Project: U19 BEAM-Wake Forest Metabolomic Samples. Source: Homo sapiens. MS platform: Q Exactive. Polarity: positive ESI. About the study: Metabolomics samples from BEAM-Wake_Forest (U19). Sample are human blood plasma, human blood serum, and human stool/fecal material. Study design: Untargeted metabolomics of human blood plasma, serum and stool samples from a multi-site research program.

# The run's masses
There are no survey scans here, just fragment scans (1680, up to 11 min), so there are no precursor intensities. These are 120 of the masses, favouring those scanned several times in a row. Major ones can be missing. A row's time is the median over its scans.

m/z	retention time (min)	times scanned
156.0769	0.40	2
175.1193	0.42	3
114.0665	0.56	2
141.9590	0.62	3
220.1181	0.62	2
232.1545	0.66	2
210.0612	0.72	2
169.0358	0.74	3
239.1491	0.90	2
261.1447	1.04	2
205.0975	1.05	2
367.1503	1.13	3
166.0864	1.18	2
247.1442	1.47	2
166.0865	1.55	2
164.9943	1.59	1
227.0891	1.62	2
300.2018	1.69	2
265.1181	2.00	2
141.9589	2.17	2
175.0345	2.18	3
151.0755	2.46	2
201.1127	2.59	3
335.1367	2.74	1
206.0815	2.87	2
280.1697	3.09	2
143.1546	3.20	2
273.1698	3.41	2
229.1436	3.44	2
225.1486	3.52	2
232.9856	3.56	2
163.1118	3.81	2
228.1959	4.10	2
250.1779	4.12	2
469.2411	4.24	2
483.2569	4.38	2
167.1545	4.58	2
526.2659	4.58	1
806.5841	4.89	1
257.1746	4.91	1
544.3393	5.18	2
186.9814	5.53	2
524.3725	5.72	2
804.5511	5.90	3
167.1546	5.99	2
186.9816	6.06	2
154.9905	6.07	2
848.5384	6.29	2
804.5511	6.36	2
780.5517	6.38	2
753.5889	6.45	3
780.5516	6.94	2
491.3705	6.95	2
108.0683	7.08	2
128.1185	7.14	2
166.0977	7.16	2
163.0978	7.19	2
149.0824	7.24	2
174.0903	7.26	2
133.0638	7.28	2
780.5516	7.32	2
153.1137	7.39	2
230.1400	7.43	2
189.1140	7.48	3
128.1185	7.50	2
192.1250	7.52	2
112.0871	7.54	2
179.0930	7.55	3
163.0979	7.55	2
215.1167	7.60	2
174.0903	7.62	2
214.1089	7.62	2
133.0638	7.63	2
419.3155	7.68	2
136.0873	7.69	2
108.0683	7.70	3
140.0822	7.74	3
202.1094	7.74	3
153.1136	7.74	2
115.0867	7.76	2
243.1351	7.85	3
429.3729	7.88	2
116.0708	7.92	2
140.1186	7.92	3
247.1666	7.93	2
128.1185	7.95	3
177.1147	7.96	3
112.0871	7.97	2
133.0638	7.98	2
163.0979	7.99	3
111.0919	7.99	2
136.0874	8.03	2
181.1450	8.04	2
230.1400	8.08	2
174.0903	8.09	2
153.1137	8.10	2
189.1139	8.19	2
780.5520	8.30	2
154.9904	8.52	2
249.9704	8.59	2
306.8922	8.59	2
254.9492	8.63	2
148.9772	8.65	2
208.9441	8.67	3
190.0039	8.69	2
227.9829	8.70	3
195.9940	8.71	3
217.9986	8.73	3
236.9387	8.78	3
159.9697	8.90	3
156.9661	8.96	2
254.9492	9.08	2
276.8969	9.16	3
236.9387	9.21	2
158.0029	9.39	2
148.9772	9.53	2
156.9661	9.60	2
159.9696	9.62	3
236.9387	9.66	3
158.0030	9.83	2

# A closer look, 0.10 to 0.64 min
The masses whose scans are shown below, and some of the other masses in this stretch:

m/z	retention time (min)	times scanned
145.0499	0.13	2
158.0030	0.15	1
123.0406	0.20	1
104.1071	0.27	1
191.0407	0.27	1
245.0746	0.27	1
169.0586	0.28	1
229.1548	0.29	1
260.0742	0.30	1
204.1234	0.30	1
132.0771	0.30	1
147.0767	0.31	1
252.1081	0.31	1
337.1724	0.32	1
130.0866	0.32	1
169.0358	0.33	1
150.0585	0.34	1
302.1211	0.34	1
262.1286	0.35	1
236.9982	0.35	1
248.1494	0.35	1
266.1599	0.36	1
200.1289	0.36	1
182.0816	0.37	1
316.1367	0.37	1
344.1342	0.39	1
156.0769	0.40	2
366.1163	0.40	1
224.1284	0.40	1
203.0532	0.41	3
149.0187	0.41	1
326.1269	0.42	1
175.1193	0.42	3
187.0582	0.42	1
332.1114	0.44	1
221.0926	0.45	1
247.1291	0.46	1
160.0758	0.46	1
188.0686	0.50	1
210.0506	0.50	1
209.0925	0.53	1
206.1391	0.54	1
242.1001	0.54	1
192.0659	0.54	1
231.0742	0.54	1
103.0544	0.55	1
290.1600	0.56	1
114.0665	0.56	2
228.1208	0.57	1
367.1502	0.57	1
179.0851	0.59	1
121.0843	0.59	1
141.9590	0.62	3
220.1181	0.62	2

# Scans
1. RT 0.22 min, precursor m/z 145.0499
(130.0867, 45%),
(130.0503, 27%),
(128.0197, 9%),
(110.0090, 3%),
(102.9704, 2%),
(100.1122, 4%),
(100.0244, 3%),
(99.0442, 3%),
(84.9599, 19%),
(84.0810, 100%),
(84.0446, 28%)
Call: Low-mass fragments fit 84.0446 C4H6NO+.

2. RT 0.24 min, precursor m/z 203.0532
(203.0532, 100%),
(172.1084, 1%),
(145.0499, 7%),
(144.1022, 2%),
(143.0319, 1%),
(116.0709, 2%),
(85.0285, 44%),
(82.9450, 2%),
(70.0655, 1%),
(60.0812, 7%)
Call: Tentative composition C6H12NaO6+. Estimated probability 0.52.
Peaks:
  m/z 85.0285 C4H5O2+
  m/z 145.0499 C6H9O4+
  m/z 203.0532 C6H12NaO6+ precursor

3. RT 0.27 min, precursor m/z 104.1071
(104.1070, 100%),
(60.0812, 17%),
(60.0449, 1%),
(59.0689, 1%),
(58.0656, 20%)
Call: Composition C5H14NO+; not identified further. Estimated probability 1.00. Class: Organonitrogen compounds.
Peaks:
  m/z 58.0656 C3H8N+
  m/z 60.0449 C2H6NO+
  m/z 60.0812 C3H10N+
  m/z 104.1070 C5H14NO+ precursor

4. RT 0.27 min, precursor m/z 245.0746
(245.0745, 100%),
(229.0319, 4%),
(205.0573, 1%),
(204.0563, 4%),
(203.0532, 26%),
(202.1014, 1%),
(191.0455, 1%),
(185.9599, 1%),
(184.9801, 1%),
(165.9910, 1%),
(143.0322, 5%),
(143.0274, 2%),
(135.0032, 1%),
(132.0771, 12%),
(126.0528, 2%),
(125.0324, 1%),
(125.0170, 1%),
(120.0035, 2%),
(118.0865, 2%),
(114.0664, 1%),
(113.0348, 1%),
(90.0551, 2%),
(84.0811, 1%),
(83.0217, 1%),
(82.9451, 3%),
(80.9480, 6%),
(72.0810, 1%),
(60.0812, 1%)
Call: Tentative composition C7H14N2NaO6+. Estimated probability 0.70.
Candidates for C7H14N2O6 [M+Na]+, with the chance of each:
  NC(=O)NC1OC(CO)C(O)C(O)C1O 0.33
  not listed 0.67
Peaks:
  m/z 90.0551 C3H8NO2+
  m/z 118.0865 C5H12NO2+
  m/z 125.0324 C3H6N2NaO2+
  m/z 126.0528 C4H9NNaO2+
  m/z 143.0322 C4H8NaO4+
  m/z 203.0532 C6H12NaO6+
  m/z 245.0745 C7H14N2NaO6+ precursor

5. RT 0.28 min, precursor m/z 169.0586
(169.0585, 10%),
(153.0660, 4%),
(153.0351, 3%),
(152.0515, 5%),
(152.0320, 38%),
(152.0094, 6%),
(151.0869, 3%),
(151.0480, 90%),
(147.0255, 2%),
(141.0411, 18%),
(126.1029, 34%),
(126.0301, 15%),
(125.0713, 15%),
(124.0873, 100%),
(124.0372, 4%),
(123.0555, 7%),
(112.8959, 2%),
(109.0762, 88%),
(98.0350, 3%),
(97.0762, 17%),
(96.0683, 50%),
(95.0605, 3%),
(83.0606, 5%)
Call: Composition C5H10N2NaO3+; not identified further.

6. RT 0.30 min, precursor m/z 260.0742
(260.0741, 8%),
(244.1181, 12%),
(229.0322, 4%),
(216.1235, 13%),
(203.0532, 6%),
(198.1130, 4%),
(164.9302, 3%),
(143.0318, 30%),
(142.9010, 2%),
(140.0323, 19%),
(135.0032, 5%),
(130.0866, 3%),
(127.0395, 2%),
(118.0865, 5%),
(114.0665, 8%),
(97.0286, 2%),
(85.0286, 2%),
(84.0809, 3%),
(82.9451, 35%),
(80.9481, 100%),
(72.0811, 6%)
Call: Low-mass fragments fit 114.0665 C4H8N3O+, 72.0811 C4H10N+.

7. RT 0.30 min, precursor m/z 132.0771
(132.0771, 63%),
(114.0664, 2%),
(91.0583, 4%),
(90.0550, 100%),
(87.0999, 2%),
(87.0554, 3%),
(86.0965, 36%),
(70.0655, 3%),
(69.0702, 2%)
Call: Likely Creatine, CN(CC(=O)O)C(=N)N (C4H9N3O2, [M+H]+). Estimated probability 0.89. Class: Carboxylic acids and derivatives.
Candidates for C4H9N3O2 [M+H]+, with the chance of each:
  Creatine, CN(CC(=O)O)C(=N)N 0.89
  not listed 0.11
Peaks:
  m/z 90.0550 C3H8NO2+
  m/z 132.0771 C4H10N3O2+ precursor

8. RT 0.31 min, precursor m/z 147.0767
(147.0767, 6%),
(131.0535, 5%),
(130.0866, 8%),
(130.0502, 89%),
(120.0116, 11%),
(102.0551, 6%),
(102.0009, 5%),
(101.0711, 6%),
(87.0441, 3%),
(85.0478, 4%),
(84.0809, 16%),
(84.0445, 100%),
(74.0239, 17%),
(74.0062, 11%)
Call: Neutral formula C5H10N2O3 ([M+H]+); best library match Glutamine, SMILES N=C(O)CCC(N)C(=O)O. Class: Organic acids and derivatives > Carboxylic acids and derivatives.
Peaks:
  m/z 84.0445 C4H6NO+
  m/z 101.0711 C4H9N2O+
  m/z 102.0551 C4H8NO2+
  m/z 130.0502 C5H8NO3+
  m/z 147.0767 C5H11N2O3+ precursor

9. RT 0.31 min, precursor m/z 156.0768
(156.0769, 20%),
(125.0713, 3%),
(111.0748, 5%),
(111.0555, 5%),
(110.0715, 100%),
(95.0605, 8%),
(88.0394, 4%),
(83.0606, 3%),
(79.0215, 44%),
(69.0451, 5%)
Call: Likely histidine, NC(Cc1c[nH]cn1)C(=O)O (C6H9N3O2, [M+H]+). Estimated probability 0.89. Class: Carboxylic acids and derivatives.
Candidates for C6H9N3O2 [M+H]+, with the chance of each:
  histidine, NC(Cc1c[nH]cn1)C(=O)O 0.89
  not listed 0.11
Peaks:
  m/z 69.0451 C3H5N2+
  m/z 95.0605 C5H7N2+
  m/z 110.0715 C5H8N3+ histidine immonium
  m/z 111.0555 C5H7N2O+
  m/z 156.0769 C6H10N3O2+ precursor

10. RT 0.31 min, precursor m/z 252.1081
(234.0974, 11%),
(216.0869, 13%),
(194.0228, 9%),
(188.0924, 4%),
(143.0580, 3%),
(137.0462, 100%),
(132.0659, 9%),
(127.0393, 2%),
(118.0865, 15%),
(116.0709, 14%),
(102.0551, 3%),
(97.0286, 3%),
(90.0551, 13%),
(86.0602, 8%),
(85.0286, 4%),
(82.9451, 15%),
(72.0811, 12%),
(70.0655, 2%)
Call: Composition C9H18NO7+; not identified further. A better scan would help confirm this.

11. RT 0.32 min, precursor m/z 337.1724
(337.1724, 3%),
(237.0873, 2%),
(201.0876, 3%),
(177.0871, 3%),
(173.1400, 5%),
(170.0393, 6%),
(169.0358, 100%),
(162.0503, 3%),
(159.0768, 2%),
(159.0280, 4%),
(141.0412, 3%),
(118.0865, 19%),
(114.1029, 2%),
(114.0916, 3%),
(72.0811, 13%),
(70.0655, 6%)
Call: Likely formula C12H24N4O7 ([M+H]+, ion C12H25N4O7+). A better scan would help confirm this. Estimated probability 0.89.
Peaks:
  m/z 70.0655 C4H8N+
  m/z 72.0811 C4H10N+
  m/z 118.0865 C5H12NO2+
  m/z 169.0358 C5H5N4O3+
  m/z 173.1400 C7H17N4O+
  m/z 337.1724 C12H25N4O7+ precursor

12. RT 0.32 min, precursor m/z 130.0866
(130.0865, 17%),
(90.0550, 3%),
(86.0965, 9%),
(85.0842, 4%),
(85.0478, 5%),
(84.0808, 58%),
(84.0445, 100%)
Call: [M+H]+ of C6H11NO2; best candidate, uncertain: Pipecolic acid, O=C(O)C1CCCCN1. Estimated probability 0.69. Class: Carboxylic acids and derivatives.
Candidates for C6H11NO2 [M+H]+, with the chance of each:
  Pipecolic acid, O=C(O)C1CCCCN1 0.69
  not listed 0.31
Peaks:
  m/z 84.0445 C4H6NO+
  m/z 84.0808 C5H10N+
  m/z 86.0965 C5H12N+
  m/z 130.0865 C6H12NO2+ precursor

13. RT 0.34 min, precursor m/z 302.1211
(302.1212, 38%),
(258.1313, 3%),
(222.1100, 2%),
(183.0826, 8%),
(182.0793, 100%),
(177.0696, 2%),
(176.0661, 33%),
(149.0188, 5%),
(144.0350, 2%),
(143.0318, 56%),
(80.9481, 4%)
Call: Likely formula C11H21NO7 ([M+Na]+, ion C11H21NNaO7+). This ion alone may not settle the call. Estimated probability 0.93.
Peaks:
  m/z 143.0318 C4H8NaO4+
  m/z 182.0793 C7H13NNaO3+
  m/z 302.1212 C11H21NNaO7+ precursor

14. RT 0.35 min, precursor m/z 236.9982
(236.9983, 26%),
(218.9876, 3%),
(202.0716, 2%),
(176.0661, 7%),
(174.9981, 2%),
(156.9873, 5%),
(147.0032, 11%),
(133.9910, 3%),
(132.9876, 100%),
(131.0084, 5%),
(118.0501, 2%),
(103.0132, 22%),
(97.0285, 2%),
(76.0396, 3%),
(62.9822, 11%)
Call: Likely inorganic or metal-containing ion. A better scan would help confirm this. Estimated probability 0.78.

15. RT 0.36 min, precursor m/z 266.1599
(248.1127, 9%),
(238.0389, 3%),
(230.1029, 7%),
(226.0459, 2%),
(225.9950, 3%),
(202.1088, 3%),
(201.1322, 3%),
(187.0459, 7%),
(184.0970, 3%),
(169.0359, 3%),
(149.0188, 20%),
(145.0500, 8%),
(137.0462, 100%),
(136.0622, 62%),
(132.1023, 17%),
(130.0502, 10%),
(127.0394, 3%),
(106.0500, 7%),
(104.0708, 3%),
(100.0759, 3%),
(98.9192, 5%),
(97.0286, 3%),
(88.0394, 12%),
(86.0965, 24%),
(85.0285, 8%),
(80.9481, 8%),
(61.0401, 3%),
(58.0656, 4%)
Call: Composition C11H24NO6+; not identified further. This ion alone may not settle the call.

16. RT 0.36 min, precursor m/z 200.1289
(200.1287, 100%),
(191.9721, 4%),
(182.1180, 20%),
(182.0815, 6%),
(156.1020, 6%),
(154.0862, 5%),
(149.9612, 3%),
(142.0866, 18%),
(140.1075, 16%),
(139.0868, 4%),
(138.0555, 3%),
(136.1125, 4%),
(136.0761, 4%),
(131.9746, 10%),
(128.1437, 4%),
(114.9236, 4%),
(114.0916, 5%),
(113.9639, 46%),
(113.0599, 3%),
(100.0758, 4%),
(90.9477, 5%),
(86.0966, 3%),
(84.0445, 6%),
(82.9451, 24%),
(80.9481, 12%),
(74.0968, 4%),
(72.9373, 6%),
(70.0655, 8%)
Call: Tentative composition C10H18NO3+.

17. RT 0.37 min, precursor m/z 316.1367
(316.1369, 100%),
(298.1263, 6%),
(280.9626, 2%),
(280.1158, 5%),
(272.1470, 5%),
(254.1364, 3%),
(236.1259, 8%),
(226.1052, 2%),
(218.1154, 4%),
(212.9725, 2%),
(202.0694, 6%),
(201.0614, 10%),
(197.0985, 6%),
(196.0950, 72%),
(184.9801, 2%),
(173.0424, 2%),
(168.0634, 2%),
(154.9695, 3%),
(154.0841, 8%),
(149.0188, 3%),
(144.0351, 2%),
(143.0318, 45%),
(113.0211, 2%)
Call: Level 3: related to the [M+Na]+ ion of a known compound, CC(C)C(NC(C=O)C(O)C(O)C(O)CO)C(=O)O, with +CH2 (+14.0157 Da). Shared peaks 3, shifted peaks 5. Likely C12H23NO7, observed as [M+Na]+. Treat the relationship as a lead only.
Peaks:
  m/z 113.0211 C3H6NaO3+
  m/z 143.0318 C4H8NaO4+
  m/z 196.0950 C8H15NNaO3+
  m/z 202.0694 C6H13NNaO5+
  m/z 226.1052 C9H17NNaO4+
  m/z 236.1259 C11H19NNaO3+
  m/z 254.1364 C11H21NNaO4+
  m/z 272.1470 C11H23NNaO5+
  m/z 298.1263 C12H21NNaO6+
  m/z 316.1369 C12H23NNaO7+ precursor

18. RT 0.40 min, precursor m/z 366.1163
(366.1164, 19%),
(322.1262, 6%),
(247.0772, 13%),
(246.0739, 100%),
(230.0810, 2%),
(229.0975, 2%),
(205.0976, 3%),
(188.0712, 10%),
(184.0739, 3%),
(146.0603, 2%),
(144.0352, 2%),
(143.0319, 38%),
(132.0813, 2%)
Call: Likely formula C15H21NO8 ([M+Na]+, ion C15H21NNaO8+). Estimated probability 0.97. Class: Carboxylic acids and derivatives.
Candidates for C15H21NO8 [M+Na]+, with the chance of each:
  O=CC(NC(Cc1ccc(O)cc1)C(=O)O)C(O)C(O)C(O)CO (in silico) 0.09
  N-(1-deoxy-fructopyranos-1-yl)-tyrosine betaine, O=C(O)C(Cc1ccc(O)cc1)NCC1(O)OCC(O)C(O)C1O 0.07
  O=C(O)C(Cc1ccc(O)cc1)N=CC(O)C(O)C(O)C(O)CO (in silico) 0.03
  not listed 0.81
Peaks:
  m/z 143.0319 C4H8NaO4+
  m/z 188.0712 C11H10NO2+
  m/z 246.0739 C11H13NNaO4+
  m/z 322.1262 C14H21NNaO6+
  m/z 366.1164 C15H21NNaO8+ precursor

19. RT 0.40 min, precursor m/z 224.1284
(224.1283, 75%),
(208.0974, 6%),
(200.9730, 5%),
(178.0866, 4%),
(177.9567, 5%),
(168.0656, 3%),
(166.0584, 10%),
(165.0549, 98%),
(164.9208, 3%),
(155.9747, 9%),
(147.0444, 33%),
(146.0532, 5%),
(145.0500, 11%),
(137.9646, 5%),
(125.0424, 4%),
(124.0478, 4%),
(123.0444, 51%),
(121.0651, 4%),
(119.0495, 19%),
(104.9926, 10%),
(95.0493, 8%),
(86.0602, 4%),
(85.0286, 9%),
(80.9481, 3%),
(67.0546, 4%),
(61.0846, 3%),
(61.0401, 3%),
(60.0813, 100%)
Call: Likely tyrosine betaine, C[N+](C)(C)C(Cc1ccc(O)cc1)C(=O)O (C12H18NO3, [M]+). Estimated probability 0.72. Class: Carboxylic acids and derivatives.
Candidates for C12H18NO3 [M]+, with the chance of each:
  tyrosine betaine, C[N+](C)(C)C(Cc1ccc(O)cc1)C(=O)O 0.72
  not listed 0.28
Peaks:
  m/z 60.0813 C3H10N+ protonated trimethylamine
  m/z 85.0286 C4H5O2+
  m/z 95.0493 C6H7O+
  m/z 119.0495 C8H7O+
  m/z 121.0651 C8H9O+
  m/z 123.0444 C7H7O2+
  m/z 147.0444 C9H7O2+
  m/z 165.0549 C9H9O3+
  m/z 178.0866 C10H12NO2+
  m/z 208.0974 C11H14NO3+
  m/z 224.1283 C12H18NO3+ precursor

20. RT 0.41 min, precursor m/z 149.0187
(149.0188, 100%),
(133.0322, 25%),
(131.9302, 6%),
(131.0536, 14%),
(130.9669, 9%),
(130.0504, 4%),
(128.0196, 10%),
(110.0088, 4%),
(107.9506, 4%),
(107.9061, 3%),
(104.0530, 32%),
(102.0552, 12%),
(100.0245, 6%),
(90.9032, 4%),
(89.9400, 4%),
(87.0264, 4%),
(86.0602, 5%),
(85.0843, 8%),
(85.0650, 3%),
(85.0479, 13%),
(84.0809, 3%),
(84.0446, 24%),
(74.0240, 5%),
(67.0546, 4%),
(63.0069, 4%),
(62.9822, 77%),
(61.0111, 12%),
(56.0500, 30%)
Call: Low-mass fragments fit 74.0240 C2H4NO2+.

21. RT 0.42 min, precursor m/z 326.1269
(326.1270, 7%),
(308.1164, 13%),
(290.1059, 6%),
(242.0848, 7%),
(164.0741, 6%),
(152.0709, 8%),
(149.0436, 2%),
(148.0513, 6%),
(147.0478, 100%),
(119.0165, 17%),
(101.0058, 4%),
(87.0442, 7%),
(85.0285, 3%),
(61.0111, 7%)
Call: Composition C12H24NO7S+; not identified further. Estimated probability 0.94.
Peaks:
  m/z 61.0111 C2H5S+
  m/z 87.0442 C4H7O2+
  m/z 119.0165 C4H7O2S+
  m/z 147.0478 C6H11O2S+
  m/z 152.0709 C8H10NO2+
  m/z 164.0741 C6H14NO2S+
  m/z 242.0848 C11H16NO3S+
  m/z 290.1059 C12H20NO5S+
  m/z 308.1164 C12H22NO6S+
  m/z 326.1270 C12H24NO7S+ precursor

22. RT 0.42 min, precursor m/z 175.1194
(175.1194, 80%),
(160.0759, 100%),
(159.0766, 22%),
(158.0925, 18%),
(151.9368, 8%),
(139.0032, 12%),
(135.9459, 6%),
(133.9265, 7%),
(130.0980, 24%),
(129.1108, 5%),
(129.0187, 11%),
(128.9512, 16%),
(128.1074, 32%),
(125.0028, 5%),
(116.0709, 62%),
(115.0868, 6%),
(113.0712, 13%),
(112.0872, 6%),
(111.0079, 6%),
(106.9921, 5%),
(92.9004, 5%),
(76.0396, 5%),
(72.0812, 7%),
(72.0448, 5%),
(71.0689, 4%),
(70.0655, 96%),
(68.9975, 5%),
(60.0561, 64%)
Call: Composition C6H15N4O2+; not identified further. Estimated probability 1.00. Class: Carboxylic acids and derivatives.
Peaks:
  m/z 68.9975 C3HO2+
  m/z 70.0655 C4H8N+
  m/z 72.0448 C3H6NO+
  m/z 72.0812 C4H10N+
  m/z 76.0396 C2H6NO2+
  m/z 112.0872 C5H10N3+
  m/z 113.0712 C5H9N2O+
  m/z 115.0868 C5H11N2O+
  m/z 116.0709 C5H10NO2+
  m/z 130.0980 C5H12N3O+
  m/z 158.0925 C6H12N3O2+
  m/z 175.1194 C6H15N4O2+ precursor

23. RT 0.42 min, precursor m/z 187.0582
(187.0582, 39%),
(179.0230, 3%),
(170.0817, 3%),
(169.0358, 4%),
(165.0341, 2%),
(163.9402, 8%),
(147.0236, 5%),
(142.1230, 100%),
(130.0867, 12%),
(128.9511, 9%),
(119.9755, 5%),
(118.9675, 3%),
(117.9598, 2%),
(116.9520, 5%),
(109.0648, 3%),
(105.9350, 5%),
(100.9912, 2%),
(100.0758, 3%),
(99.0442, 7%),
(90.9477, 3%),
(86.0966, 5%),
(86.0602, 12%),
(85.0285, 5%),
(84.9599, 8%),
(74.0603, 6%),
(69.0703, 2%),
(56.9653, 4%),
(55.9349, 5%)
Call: Tentative composition C6H12NaO5+. This ion alone may not settle the call. Some main peaks are unassigned, so the spectrum may be mixed.

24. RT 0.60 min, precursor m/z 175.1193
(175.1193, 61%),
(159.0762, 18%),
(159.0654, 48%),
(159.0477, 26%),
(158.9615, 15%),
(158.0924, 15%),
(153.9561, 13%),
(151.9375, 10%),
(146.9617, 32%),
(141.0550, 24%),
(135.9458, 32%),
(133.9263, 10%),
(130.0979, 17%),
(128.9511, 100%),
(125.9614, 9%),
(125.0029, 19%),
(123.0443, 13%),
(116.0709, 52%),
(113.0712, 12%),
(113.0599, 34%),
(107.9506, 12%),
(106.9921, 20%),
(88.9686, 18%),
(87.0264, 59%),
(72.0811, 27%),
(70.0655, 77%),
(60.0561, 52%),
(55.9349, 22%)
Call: Composition C6H15N4O2+; not identified further. Some main peaks are unassigned, so the spectrum may be mixed.

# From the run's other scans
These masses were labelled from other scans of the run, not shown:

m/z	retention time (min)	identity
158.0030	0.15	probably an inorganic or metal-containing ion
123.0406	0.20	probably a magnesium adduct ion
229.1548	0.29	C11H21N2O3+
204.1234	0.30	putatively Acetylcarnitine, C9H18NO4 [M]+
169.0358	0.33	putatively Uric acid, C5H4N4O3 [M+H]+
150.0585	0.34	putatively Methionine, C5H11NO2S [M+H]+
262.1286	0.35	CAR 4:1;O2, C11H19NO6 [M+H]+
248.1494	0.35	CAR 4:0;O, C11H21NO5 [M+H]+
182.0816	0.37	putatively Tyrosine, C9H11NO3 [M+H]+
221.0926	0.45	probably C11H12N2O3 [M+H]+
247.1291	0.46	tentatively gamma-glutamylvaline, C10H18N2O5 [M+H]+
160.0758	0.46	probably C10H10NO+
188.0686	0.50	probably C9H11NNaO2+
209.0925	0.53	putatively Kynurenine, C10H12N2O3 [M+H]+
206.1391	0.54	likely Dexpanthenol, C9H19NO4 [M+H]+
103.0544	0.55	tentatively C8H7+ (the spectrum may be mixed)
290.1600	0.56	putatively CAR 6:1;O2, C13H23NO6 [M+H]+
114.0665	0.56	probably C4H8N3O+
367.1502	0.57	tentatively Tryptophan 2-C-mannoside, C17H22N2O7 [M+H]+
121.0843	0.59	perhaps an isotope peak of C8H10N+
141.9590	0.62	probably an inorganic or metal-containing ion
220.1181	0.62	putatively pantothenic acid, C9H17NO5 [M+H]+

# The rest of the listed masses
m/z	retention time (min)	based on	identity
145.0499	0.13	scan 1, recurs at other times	unknown (perhaps background, or a peak's tail)
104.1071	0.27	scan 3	C5H14NO+
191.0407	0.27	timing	probably [M+2Na-H]+ of the molecule that gives 147.0767 (putatively Glutamine)
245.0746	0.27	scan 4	tentatively C7H14N2NaO6+
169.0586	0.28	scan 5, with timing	probably [M+Na]+ of the molecule that gives 147.0767 (putatively Glutamine)
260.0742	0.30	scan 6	unknown
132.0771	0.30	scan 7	likely Creatine, C4H9N3O2 [M+H]+
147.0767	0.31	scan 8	putatively Glutamine, C5H10N2O3 [M+H]+
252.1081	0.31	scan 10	probably C9H18NO7+
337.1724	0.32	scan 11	probably C12H24N4O7 [M+H]+
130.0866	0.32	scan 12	tentatively Pipecolic acid, C6H11NO2 [M+H]+
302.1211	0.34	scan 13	probably C11H21NO7 [M+Na]+
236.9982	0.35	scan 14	probably an inorganic or metal-containing ion
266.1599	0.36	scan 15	probably C11H24NO6+
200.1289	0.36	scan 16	tentatively C10H18NO3+
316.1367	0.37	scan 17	probably C12H23NO7 [M+Na]+
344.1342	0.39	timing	probably [M+H]+ of the molecule that gives 366.1163 (C15H21NO8)
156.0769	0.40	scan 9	likely histidine, C6H9N3O2 [M+H]+
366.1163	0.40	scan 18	probably C15H21NO8 [M+Na]+
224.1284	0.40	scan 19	likely tyrosine betaine, C12H18NO3 [M]+
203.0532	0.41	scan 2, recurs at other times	tentatively C6H12NaO6+ (perhaps background, or a peak's tail)
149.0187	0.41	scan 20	unknown
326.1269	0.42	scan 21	C12H24NO7S+
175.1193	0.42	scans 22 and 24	C6H15N4O2+
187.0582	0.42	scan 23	tentatively C6H12NaO5+ (the spectrum may be mixed)
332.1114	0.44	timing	probably [M+K]+ of the molecule that gives 316.1367 (C12H23NO7)
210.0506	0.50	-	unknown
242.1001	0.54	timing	probably [M+Na]+ of the molecule that gives 220.1181 (putatively pantothenic acid)
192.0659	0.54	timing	probably [M+H-NH3]+ of the molecule that gives 209.0925 (putatively Kynurenine)
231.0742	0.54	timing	probably [M+Na]+ of the molecule that gives 209.0925 (putatively Kynurenine)
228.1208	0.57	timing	probably [M+Na]+ of the molecule that gives 206.1391 (likely Dexpanthenol)
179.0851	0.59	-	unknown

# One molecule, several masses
- At 0.31 min, 3 masses probably come from one molecule, putatively Glutamine (C5H10N2O3): 147.0767 [M+H]+, 169.0586 [M+Na]+ and 191.0407 [M+2Na-H]+.
- At 0.37 min, 2 masses probably come from one molecule, C12H23NO7: 316.1367 [M+Na]+ and 332.1114 [M+K]+.
- At 0.40 min, 2 masses probably come from one molecule, C15H21NO8: 366.1163 [M+Na]+ and 344.1342 [M+H]+.
- At 0.53 min, 3 masses probably come from one molecule, putatively Kynurenine (C10H12N2O3): 209.0925 [M+H]+, 231.0742 [M+Na]+ and 192.0659 [M+H-NH3]+.
- At 0.54 min, 2 masses probably come from one molecule, likely Dexpanthenol (C9H19NO4): 206.1391 [M+H]+ and 228.1208 [M+Na]+.
- At 0.62 min, 2 masses probably come from one molecule, putatively pantothenic acid (C9H17NO5): 220.1181 [M+H]+ and 242.1001 [M+Na]+.